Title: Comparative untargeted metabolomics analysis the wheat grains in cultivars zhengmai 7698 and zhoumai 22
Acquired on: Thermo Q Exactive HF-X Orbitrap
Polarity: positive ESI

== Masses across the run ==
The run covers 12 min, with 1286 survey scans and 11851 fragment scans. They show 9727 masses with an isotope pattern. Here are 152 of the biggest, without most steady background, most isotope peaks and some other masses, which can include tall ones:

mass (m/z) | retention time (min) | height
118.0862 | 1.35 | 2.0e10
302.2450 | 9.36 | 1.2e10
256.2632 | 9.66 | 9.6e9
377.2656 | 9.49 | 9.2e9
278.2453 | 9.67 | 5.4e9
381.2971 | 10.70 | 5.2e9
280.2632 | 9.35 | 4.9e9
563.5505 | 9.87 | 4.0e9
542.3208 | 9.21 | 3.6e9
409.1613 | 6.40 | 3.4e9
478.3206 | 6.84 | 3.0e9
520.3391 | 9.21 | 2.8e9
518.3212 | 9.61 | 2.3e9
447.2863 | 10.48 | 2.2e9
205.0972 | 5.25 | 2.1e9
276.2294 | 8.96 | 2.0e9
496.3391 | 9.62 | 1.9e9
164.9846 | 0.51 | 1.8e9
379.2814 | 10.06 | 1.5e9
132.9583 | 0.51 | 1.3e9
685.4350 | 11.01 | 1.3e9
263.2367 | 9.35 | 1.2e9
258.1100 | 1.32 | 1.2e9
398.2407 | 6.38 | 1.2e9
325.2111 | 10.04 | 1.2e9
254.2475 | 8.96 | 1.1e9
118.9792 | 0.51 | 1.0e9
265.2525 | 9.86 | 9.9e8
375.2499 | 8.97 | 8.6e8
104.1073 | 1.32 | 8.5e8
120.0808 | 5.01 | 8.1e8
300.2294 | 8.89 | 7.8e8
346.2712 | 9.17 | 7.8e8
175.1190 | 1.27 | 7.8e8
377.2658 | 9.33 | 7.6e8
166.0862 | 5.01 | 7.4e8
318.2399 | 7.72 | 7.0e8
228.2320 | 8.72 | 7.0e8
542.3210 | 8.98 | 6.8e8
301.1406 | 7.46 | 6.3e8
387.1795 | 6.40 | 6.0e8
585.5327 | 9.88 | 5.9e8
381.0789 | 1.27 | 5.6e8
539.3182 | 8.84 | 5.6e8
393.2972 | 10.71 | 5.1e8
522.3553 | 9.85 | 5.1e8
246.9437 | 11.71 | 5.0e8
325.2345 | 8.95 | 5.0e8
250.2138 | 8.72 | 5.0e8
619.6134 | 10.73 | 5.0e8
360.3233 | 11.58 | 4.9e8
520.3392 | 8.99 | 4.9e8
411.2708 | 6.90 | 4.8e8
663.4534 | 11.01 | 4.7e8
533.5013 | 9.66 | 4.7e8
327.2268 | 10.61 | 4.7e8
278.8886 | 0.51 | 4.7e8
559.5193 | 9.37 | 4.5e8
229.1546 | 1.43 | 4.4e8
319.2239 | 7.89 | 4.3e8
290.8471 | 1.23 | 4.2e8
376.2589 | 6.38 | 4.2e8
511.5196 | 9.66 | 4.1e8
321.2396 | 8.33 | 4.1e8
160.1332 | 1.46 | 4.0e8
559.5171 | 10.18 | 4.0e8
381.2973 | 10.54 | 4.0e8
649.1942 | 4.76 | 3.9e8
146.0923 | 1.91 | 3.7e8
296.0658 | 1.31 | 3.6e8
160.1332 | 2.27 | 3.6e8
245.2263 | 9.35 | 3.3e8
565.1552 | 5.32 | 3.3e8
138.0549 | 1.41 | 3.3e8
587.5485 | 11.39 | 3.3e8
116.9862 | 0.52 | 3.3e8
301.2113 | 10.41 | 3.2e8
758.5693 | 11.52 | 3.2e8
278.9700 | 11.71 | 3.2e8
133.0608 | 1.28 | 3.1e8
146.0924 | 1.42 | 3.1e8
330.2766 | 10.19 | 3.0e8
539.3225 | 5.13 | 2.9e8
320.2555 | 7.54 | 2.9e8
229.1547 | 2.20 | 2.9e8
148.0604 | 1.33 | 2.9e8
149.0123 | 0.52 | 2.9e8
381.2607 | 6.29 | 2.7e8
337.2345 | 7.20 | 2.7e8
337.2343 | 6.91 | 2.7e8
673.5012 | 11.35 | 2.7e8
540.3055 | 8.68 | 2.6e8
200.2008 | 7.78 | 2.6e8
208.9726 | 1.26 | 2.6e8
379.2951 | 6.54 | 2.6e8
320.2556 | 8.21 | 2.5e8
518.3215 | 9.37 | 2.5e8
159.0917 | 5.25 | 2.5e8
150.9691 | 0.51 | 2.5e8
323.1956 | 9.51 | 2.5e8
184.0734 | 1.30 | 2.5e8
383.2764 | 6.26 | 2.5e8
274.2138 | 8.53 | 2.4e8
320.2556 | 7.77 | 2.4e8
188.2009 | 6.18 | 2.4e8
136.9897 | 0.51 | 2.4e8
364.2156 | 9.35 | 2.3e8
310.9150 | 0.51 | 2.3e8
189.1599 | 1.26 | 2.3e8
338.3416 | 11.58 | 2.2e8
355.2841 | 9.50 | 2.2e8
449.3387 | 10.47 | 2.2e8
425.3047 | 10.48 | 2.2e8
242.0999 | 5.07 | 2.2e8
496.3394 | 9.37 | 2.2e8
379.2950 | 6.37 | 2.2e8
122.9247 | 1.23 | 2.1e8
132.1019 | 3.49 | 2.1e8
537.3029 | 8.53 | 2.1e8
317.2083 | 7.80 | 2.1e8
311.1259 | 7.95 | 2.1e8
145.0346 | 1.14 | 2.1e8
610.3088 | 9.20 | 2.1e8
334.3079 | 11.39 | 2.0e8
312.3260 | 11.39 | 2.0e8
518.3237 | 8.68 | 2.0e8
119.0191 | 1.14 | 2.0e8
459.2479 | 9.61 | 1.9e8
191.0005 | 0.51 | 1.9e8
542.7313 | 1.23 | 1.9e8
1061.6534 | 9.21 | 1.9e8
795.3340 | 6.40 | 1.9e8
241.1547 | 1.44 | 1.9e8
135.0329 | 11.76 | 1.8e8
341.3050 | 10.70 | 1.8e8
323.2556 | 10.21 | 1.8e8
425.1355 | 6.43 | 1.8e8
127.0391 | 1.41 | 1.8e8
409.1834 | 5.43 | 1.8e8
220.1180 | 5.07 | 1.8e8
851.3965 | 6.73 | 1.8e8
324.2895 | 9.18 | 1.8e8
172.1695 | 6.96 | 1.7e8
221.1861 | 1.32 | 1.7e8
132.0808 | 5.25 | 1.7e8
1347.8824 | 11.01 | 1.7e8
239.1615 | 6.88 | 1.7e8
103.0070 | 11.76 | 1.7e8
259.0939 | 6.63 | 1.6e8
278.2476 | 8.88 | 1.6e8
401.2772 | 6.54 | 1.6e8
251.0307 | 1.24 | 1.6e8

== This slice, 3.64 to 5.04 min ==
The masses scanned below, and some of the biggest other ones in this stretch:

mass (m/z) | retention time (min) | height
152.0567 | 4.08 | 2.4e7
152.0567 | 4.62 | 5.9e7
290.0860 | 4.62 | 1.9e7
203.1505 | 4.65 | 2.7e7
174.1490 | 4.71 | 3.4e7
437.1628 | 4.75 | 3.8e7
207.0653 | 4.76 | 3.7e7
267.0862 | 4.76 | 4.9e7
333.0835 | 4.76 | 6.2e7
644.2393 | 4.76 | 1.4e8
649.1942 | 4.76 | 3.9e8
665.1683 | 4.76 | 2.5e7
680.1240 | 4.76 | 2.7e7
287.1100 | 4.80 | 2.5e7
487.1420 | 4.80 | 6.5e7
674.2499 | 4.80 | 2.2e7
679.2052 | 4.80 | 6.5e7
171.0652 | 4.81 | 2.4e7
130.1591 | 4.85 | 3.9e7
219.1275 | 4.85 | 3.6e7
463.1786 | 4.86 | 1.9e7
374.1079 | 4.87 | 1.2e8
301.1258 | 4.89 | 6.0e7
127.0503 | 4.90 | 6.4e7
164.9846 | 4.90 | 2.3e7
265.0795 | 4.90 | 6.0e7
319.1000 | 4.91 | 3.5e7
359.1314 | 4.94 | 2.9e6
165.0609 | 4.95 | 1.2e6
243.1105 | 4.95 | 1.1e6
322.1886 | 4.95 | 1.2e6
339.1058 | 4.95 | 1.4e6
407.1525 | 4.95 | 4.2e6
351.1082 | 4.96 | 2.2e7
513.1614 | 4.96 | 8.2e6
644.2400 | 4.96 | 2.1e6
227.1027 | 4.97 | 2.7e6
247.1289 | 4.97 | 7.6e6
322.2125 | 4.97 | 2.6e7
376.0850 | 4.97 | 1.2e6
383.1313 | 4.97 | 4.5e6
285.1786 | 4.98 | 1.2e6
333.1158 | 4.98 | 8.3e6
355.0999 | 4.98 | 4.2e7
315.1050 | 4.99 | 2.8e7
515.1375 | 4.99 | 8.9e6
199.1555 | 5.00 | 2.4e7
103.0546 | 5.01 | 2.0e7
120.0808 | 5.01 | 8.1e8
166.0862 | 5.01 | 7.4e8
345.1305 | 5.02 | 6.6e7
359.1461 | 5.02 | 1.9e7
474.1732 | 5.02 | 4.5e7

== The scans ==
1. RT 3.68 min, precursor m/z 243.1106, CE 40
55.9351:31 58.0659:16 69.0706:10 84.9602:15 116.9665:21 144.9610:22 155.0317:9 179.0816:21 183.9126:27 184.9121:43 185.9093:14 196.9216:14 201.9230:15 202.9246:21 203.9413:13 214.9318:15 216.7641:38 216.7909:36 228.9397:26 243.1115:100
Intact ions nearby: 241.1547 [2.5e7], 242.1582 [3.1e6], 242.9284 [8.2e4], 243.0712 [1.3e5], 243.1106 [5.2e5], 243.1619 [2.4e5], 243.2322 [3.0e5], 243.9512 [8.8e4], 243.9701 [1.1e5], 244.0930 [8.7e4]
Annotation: The ion is C12H16N2NaO2+. This ion alone may not settle the call. The spectrum may be mixed.

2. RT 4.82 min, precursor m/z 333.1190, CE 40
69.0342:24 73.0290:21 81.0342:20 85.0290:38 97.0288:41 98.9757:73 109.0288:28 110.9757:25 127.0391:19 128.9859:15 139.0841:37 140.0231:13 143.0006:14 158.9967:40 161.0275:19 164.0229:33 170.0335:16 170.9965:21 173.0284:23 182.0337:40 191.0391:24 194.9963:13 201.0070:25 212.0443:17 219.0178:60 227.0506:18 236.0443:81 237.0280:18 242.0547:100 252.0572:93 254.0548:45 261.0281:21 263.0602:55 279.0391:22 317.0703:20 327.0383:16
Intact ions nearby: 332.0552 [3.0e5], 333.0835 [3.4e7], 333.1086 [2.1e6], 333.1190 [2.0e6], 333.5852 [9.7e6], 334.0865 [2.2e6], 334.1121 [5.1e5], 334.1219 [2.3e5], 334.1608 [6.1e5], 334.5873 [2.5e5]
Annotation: Best ion formula, uncertain: C14H21O9+. This ion alone may not settle the call. Some main peaks are unassigned, so the spectrum may be mixed. The spectrum may be mixed.

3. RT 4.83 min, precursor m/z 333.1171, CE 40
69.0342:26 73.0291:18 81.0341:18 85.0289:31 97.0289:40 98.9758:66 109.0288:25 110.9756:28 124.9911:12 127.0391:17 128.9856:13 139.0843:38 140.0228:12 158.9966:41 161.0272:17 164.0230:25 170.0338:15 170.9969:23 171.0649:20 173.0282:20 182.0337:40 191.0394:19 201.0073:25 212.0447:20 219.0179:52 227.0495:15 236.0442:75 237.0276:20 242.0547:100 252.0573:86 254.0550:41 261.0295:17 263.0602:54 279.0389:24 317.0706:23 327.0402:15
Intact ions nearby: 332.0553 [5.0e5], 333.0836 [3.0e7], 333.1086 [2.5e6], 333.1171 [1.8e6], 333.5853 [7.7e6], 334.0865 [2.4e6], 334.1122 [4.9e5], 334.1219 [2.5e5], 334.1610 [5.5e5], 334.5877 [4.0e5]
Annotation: The ion is C12H22NaO9+. This scan alone may not settle the call. The spectrum may be mixed.

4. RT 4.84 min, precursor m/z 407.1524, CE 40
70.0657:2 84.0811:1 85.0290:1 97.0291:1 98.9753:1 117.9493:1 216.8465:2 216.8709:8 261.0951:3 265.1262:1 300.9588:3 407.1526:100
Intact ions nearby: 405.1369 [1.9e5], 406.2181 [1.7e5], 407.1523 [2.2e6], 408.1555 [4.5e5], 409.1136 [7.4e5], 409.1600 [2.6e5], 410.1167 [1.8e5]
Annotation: Mass differences fit C6H10O4 to 261.0951. By mass alone: 97.0291 C5H5O2+, 85.0290 C4H5O2+, 84.0811 C5H10N+, 70.0657 C4H8N+. Often a marker: 70.0657 (proline immonium); isomers are possible.

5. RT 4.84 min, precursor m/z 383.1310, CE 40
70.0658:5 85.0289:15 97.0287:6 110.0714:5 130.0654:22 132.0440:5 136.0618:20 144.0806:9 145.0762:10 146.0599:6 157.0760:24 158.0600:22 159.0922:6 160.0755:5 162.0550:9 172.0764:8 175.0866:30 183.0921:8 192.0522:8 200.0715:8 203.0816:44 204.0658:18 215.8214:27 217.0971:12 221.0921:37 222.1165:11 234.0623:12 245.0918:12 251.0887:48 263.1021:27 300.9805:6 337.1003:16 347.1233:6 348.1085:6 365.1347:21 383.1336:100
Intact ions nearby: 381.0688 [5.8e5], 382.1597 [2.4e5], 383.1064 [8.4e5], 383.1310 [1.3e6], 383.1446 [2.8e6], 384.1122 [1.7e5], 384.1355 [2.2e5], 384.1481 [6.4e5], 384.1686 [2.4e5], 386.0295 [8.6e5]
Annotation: Probably not a sample metabolite as such: calcium adduct ion, CaC16H27N2O4S+. The spectrum may be mixed.

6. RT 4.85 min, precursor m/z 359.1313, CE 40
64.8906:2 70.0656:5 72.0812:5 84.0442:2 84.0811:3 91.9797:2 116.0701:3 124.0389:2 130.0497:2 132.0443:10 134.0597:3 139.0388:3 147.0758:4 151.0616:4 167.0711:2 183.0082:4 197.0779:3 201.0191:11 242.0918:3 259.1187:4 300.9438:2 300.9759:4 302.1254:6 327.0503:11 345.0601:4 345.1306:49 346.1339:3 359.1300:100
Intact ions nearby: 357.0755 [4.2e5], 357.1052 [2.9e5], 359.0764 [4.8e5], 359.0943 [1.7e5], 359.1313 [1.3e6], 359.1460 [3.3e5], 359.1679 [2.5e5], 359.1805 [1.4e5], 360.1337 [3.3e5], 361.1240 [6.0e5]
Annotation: By mass alone: 151.0616 C6H7N4O+, 84.0811 C5H10N+, 72.0812 C4H10N+, 70.0656 C4H8N+. The spectrum may be mixed.

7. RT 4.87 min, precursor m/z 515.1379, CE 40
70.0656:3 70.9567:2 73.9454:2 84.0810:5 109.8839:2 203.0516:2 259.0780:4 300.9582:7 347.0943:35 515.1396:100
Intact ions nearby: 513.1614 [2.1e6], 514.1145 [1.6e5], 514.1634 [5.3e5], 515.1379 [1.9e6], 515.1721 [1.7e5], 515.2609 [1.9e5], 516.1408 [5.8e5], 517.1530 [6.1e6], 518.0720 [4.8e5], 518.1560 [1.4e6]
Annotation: By mass alone: 84.0810 C5H10N+, 70.0656 C4H8N+.

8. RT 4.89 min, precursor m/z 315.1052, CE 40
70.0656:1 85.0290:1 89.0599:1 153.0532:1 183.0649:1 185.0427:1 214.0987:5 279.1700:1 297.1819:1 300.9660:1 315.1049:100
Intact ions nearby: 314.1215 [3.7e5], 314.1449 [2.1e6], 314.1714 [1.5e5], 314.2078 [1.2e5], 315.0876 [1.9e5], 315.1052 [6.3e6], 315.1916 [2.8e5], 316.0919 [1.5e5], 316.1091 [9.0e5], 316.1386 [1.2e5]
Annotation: Mass differences fit C6H10O5 to 153.0532. By mass alone: 89.0599 C4H9O2+, 85.0290 C4H5O2+, 70.0656 C4H8N+. Often a marker: 89.0599 (polyethylene glycol unit), 70.0656 (proline immonium); isomers are possible.

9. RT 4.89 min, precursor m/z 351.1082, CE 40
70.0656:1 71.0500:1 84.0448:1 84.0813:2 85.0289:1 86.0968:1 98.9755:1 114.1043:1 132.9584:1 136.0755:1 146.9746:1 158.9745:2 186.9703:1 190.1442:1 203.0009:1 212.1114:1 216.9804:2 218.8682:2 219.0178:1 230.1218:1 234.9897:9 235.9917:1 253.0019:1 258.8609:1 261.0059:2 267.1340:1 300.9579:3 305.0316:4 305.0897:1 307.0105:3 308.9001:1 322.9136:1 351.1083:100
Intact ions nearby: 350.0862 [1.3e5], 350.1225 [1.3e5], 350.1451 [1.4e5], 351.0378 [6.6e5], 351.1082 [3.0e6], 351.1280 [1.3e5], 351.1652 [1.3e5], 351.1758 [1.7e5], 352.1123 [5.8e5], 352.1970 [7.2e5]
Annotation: By mass alone: 86.0968 C5H12N+, 85.0289 C4H5O2+, 84.0813 C5H10N+, 84.0448 C4H6NO+, 71.0500 C4H7O+, 70.0656 C4H8N+. Often a marker: 84.0813 (lysine or pipecolate immonium); isomers are possible.

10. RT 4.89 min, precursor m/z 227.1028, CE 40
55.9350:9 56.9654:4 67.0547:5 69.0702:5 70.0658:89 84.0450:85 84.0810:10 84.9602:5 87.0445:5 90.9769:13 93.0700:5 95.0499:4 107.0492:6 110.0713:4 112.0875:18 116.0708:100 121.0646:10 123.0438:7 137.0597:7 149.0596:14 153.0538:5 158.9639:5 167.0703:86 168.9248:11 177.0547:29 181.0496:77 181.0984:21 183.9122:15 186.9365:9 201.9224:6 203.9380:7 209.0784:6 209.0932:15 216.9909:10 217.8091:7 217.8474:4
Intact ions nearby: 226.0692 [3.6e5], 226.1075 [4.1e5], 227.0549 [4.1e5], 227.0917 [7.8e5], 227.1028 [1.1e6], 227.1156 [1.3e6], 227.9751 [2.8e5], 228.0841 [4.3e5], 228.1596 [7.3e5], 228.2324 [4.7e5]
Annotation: C10H15N2O4+; most likely C10H14N2O4 as [M+H]+. No structure assigned. Class: Carboxylic acids and derivatives. The spectrum may be mixed.
Annotated peaks: m/z 209.0932 C10H13N2O3+ loss of H2O; m/z 181.0984 C9H13N2O2+ loss of CH2O2; m/z 181.0496 C9H9O4+ loss of CH6N2; m/z 167.0703 C9H11O3+ loss of CH4N2O; m/z 149.0596 C9H9O2+ loss of CH6N2O2; m/z 137.0597 C8H9O2+ loss of C2H6N2O2; m/z 123.0438 C7H7O2+ loss of C3H8N2O2; m/z 121.0646 C8H9O+ loss of C2H6N2O3; m/z 116.0708 C5H10NO2+ loss of C5H5NO2; m/z 107.0492 C7H7O+ loss of C3H8N2O3; m/z 95.0499 C6H7O+ loss of C4H8N2O3; m/z 93.0700 C7H9+ loss of C3H6N2O4; m/z 87.0445 C4H7O2+ loss of C6H8N2O2; m/z 84.0810 C5H10N+ loss of C5H5NO4; m/z 84.0450 C4H6NO+ loss of C6H9NO3; m/z 70.0658 C4H8N+ loss of C6H7NO4; m/z 69.0702 C5H9+ loss of C5H6N2O4; m/z 67.0547 C5H7+ loss of C5H8N2O4

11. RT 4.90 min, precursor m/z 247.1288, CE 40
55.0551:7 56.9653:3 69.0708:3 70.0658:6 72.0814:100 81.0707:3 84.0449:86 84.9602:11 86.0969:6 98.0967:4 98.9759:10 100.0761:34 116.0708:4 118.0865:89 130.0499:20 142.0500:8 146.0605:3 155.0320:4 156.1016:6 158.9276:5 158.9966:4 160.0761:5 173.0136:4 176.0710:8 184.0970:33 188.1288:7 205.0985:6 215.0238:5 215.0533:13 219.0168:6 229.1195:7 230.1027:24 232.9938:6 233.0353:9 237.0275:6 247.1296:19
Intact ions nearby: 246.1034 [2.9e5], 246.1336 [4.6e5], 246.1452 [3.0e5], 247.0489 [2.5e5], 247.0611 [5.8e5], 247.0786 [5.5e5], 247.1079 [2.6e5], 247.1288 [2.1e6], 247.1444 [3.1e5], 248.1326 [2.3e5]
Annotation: [M+H]+ of C10H18N2O5; best candidate, uncertain: gamma-glutamylvaline, CC(C)C(NC(=O)CCC(N)C(=O)O)C(=O)O. Class: Carboxylic acids and derivatives. The spectrum may be mixed.
Chance of each structure for C10H18N2O5 [M+H]+: gamma-glutamylvaline, CC(C)C(NC(=O)CCC(N)C(=O)O)C(=O)O: 0.67; 2-amino-5-[[(1S)-1-carboxybutyl]amino]-5-oxopentanoic acid, CCCC(NC(=O)CCC(N)C(=O)O)C(=O)O: 0.04; not listed: 0.29
Annotated peaks: m/z 247.1296 C10H19N2O5+ precursor; m/z 230.1027 C10H16NO5+ loss of NH3; m/z 229.1195 C10H17N2O4+ loss of H2O; m/z 188.1288 C9H18NO3+ loss of CHNO2; m/z 184.0970 C9H14NO3+ loss of CH5NO2; m/z 176.0710 C10H10NO2+; m/z 156.1016 C8H14NO2+ loss of C2H5NO3; m/z 142.0500 C6H8NO3+ loss of C4H11NO2; m/z 130.0499 C5H8NO3+ loss of C5H11NO2; m/z 118.0865 C5H12NO2+ loss of C5H7NO3; m/z 116.0708 C5H10NO2+ loss of C5H9NO3; m/z 100.0761 C5H10NO+ loss of C5H9NO4; m/z 86.0969 C5H12N+ loss of C5H7NO5; m/z 84.0449 C4H6NO+ loss of C6H13NO4; m/z 72.0814 C4H10N+ loss of C6H9NO5; m/z 70.0658 C4H8N+ loss of C6H11NO5; m/z 55.0551 C4H7+ loss of C6H12N2O5

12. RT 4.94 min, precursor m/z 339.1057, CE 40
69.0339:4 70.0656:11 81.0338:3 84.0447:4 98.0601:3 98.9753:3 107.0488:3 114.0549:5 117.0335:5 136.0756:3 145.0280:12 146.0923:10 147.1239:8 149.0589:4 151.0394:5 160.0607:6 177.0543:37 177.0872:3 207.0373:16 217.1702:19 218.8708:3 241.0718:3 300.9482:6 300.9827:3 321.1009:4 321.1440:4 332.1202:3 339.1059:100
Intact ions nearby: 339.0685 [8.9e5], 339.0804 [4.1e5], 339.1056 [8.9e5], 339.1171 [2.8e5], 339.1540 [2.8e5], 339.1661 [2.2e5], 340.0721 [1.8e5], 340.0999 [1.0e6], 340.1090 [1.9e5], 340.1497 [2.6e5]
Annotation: Mass differences fit C6H10O5 to 177.0543. By mass alone: 147.1239 C5H15N4O+, 146.0923 C5H12N3O2+, 114.0549 C5H8NO2+, 98.0601 C5H8NO+, 84.0447 C4H6NO+, 81.0338 C5H5O+, 70.0656 C4H8N+, 69.0339 C4H5O+. Often a marker: 70.0656 (proline immonium); isomers are possible. The spectrum may be mixed.

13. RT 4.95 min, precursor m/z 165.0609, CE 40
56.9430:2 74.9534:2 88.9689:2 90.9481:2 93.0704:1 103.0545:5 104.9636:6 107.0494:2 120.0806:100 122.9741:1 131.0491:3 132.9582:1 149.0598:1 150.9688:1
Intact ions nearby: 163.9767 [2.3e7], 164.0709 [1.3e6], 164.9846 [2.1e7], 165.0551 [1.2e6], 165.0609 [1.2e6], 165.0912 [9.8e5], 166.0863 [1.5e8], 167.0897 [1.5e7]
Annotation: By mass alone: 120.0806 C8H10N+, 103.0545 C8H7+. Often a marker: 120.0806 (phenylalanine immonium); isomers are possible. The spectrum may be mixed.

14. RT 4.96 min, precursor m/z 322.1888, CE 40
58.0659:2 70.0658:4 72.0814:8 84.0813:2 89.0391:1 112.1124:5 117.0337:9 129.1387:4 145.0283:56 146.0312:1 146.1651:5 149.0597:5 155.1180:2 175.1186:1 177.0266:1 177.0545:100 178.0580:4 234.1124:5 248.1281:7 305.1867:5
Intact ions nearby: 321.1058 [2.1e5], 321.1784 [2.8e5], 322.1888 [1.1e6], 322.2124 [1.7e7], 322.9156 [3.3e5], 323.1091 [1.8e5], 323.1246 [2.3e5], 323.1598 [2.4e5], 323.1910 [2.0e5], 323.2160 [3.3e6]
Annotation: By mass alone: 146.1651 C7H20N3+, 112.1124 C7H14N+, 72.0814 C4H10N+. The spectrum may be mixed.

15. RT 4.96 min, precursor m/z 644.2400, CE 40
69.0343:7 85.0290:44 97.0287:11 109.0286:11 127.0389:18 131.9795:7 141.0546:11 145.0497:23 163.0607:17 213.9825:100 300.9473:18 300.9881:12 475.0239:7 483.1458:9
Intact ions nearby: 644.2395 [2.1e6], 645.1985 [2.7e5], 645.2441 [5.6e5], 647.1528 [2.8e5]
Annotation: C25H42NO18+; most likely C25H38O18 as [M+NH4]+. No structure assigned.
Chance of each structure for C25H38O18 [M+NH4]+: COc1cc(O)ccc1OC1OC(COC2OC(COC3OC(CO)C(O)C(O)C3O)C(O)C(O)C2O)C(O)C(O)C1O: 0.16; COc1ccc(OC2OC(COC3OC(COC4OC(CO)C(O)C(O)C4O)C(O)C(O)C3O)C(O)C(O)C2O)cc1O: 0.12; COc1cc(OC2OC(COC3OC(COC4OC(CO)C(O)C(O)C4O)C(O)C(O)C3O)C(O)C(O)C2O)ccc1O: 0.06; not listed: 0.66
Annotated peaks: m/z 163.0607 C6H11O5+; m/z 145.0497 C6H9O4+; m/z 141.0546 C7H9O3+; m/z 127.0389 C6H7O3+; m/z 109.0286 C6H5O2+; m/z 97.0287 C5H5O2+; m/z 85.0290 C4H5O2+; m/z 69.0343 C4H5O+

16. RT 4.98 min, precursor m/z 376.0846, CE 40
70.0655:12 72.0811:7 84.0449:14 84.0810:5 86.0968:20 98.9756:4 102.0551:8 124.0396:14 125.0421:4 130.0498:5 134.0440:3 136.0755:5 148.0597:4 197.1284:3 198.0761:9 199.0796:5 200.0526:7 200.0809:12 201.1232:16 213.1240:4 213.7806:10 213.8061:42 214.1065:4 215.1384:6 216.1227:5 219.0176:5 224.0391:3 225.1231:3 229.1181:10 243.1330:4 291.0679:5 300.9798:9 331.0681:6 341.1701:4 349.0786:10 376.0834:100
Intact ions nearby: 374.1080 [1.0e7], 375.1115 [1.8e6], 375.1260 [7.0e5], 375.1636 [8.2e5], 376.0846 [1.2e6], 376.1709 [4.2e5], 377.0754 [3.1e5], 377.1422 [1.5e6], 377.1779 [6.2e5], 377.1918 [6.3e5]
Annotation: Mass differences fit C6H8O6 to 200.0526. By mass alone: 130.0498 C5H8NO3+, 124.0396 C6H6NO2+, 102.0551 C4H8NO2+, 86.0968 C5H12N+, 84.0810 C5H10N+, 84.0449 C4H6NO+, 72.0811 C4H10N+, 70.0655 C4H8N+. Often a marker: 86.0968 (leucine or isoleucine immonium), 84.0449 (glutamate or glutamine fragment), 70.0655 (proline immonium); isomers are possible.

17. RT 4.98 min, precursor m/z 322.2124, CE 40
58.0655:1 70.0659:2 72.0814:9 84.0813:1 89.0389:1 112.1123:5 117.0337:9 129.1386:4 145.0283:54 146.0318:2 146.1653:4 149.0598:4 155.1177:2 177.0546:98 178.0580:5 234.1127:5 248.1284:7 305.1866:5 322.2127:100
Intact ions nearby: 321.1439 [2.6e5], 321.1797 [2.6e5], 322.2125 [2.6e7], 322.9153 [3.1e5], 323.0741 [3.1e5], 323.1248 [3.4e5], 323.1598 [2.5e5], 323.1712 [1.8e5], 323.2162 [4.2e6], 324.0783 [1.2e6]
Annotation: C17H28N3O3+; most likely C17H27N3O3 as [M+H]+. No structure assigned. Class: Phenols.
Annotated peaks: m/z 322.2127 C17H28N3O3+ precursor; m/z 305.1866 C17H25N2O3+ loss of NH3; m/z 248.1284 C14H18NO3+ loss of C3H10N2; m/z 234.1127 C13H16NO3+ loss of C4H12N2; m/z 177.0546 C10H9O3+ loss of C7H19N3; m/z 149.0598 C9H9O2+ loss of C8H19N3O; m/z 146.1653 C7H20N3+ loss of C10H8O3; m/z 145.0283 C9H5O2+; m/z 129.1386 C7H17N2+ loss of C10H11NO3; m/z 117.0337 C8H5O+; m/z 112.1123 C7H14N+; m/z 72.0814 C4H10N+

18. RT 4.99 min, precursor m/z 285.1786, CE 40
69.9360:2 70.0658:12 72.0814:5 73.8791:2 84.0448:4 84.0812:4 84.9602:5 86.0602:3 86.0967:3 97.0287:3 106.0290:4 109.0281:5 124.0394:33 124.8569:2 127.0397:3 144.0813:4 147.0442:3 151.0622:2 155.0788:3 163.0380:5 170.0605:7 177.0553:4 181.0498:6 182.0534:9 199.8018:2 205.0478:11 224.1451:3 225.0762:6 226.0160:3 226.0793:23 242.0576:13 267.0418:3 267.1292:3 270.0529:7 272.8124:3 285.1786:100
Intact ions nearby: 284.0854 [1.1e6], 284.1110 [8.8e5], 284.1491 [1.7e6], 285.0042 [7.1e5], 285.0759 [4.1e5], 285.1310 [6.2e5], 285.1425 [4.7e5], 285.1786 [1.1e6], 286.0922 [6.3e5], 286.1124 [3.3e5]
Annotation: By mass alone: 86.0967 C5H12N+, 86.0602 C4H8NO+, 84.0812 C5H10N+, 84.0448 C4H6NO+, 72.0814 C4H10N+, 70.0658 C4H8N+. Often a marker: 70.0658 (proline immonium); isomers are possible. The spectrum may be mixed.

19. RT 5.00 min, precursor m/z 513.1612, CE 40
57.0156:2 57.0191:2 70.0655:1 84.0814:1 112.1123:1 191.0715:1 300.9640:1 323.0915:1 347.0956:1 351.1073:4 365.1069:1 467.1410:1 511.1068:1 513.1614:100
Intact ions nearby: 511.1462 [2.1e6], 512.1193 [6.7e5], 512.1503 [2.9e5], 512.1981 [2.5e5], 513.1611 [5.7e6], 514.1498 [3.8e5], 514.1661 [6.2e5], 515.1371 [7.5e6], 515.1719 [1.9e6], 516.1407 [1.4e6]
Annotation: By mass alone: 112.1123 C7H14N+, 84.0814 C5H10N+, 70.0655 C4H8N+. Often a marker: 70.0655 (proline immonium); isomers are possible.

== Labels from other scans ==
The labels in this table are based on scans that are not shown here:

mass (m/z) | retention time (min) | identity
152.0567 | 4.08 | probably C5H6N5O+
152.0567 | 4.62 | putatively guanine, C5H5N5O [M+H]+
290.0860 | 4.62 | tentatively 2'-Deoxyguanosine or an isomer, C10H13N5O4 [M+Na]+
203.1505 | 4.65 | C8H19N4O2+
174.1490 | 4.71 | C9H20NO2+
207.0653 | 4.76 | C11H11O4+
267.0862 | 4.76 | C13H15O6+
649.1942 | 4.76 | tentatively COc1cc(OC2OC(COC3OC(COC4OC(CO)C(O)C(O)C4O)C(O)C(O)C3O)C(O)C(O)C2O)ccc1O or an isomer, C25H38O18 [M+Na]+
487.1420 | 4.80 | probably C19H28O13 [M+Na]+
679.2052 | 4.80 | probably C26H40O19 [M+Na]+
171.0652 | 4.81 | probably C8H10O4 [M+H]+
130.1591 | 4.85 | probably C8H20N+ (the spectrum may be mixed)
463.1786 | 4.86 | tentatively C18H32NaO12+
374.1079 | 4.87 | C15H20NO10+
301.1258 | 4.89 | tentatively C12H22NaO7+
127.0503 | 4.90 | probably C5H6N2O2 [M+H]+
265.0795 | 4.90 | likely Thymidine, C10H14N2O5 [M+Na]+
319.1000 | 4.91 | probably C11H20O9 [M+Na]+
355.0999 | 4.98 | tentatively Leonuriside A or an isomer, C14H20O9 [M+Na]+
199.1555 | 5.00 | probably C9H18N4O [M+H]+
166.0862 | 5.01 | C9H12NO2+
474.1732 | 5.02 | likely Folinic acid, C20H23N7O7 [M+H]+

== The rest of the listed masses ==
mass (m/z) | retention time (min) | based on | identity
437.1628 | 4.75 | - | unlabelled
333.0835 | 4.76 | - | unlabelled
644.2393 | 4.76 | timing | probably [M+NH4]+ of the molecule that gives 649.1942 (C25H38O18)
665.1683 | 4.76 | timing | probably [M+K]+ of the molecule that gives 649.1942 (C25H38O18)
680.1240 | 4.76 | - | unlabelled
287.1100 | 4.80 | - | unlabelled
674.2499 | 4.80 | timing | probably [M+NH4]+ of the molecule that gives 679.2052 (C26H40O19)
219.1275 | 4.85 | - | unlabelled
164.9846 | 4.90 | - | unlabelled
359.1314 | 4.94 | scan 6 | unlabelled
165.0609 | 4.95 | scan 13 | unlabelled
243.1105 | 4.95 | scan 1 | probably C12H16N2NaO2+ (the spectrum may be mixed)
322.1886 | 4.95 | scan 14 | unlabelled
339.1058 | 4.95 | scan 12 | unlabelled
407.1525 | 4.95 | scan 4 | unlabelled
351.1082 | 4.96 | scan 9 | unlabelled
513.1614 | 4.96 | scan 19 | unlabelled
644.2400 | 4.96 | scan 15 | probably C25H38O18 [M+NH4]+
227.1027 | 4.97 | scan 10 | probably C10H14N2O4 [M+H]+ (the spectrum may be mixed)
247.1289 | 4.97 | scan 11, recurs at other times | tentatively gamma-glutamylvaline, C10H18N2O5 [M+H]+ (the spectrum may be mixed) (perhaps background, or a peak's tail)
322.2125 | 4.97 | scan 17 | probably C17H27N3O3 [M+H]+
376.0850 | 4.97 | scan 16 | unlabelled
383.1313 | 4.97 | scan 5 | probably a calcium adduct ion
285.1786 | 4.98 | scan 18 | unlabelled
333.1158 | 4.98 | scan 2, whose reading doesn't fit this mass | unlabelled
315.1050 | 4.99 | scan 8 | unlabelled
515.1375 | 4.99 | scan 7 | unlabelled
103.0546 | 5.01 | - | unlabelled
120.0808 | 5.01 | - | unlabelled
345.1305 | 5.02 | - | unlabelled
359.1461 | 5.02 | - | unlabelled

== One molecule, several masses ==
- At 4.76 min, 3 masses probably come from one molecule, tentatively COc1cc(OC2OC(COC3OC(COC4OC(CO)C(O)C(O)C4O)C(O)C(O)C3O)C(O)C(O)C2O)ccc1O or an isomer (C25H38O18): 649.1942 [M+Na]+, 644.2393 [M+NH4]+ and 665.1683 [M+K]+.
- At 4.80 min, 2 masses probably come from one molecule, C26H40O19: 679.2052 [M+Na]+ and 674.2499 [M+NH4]+.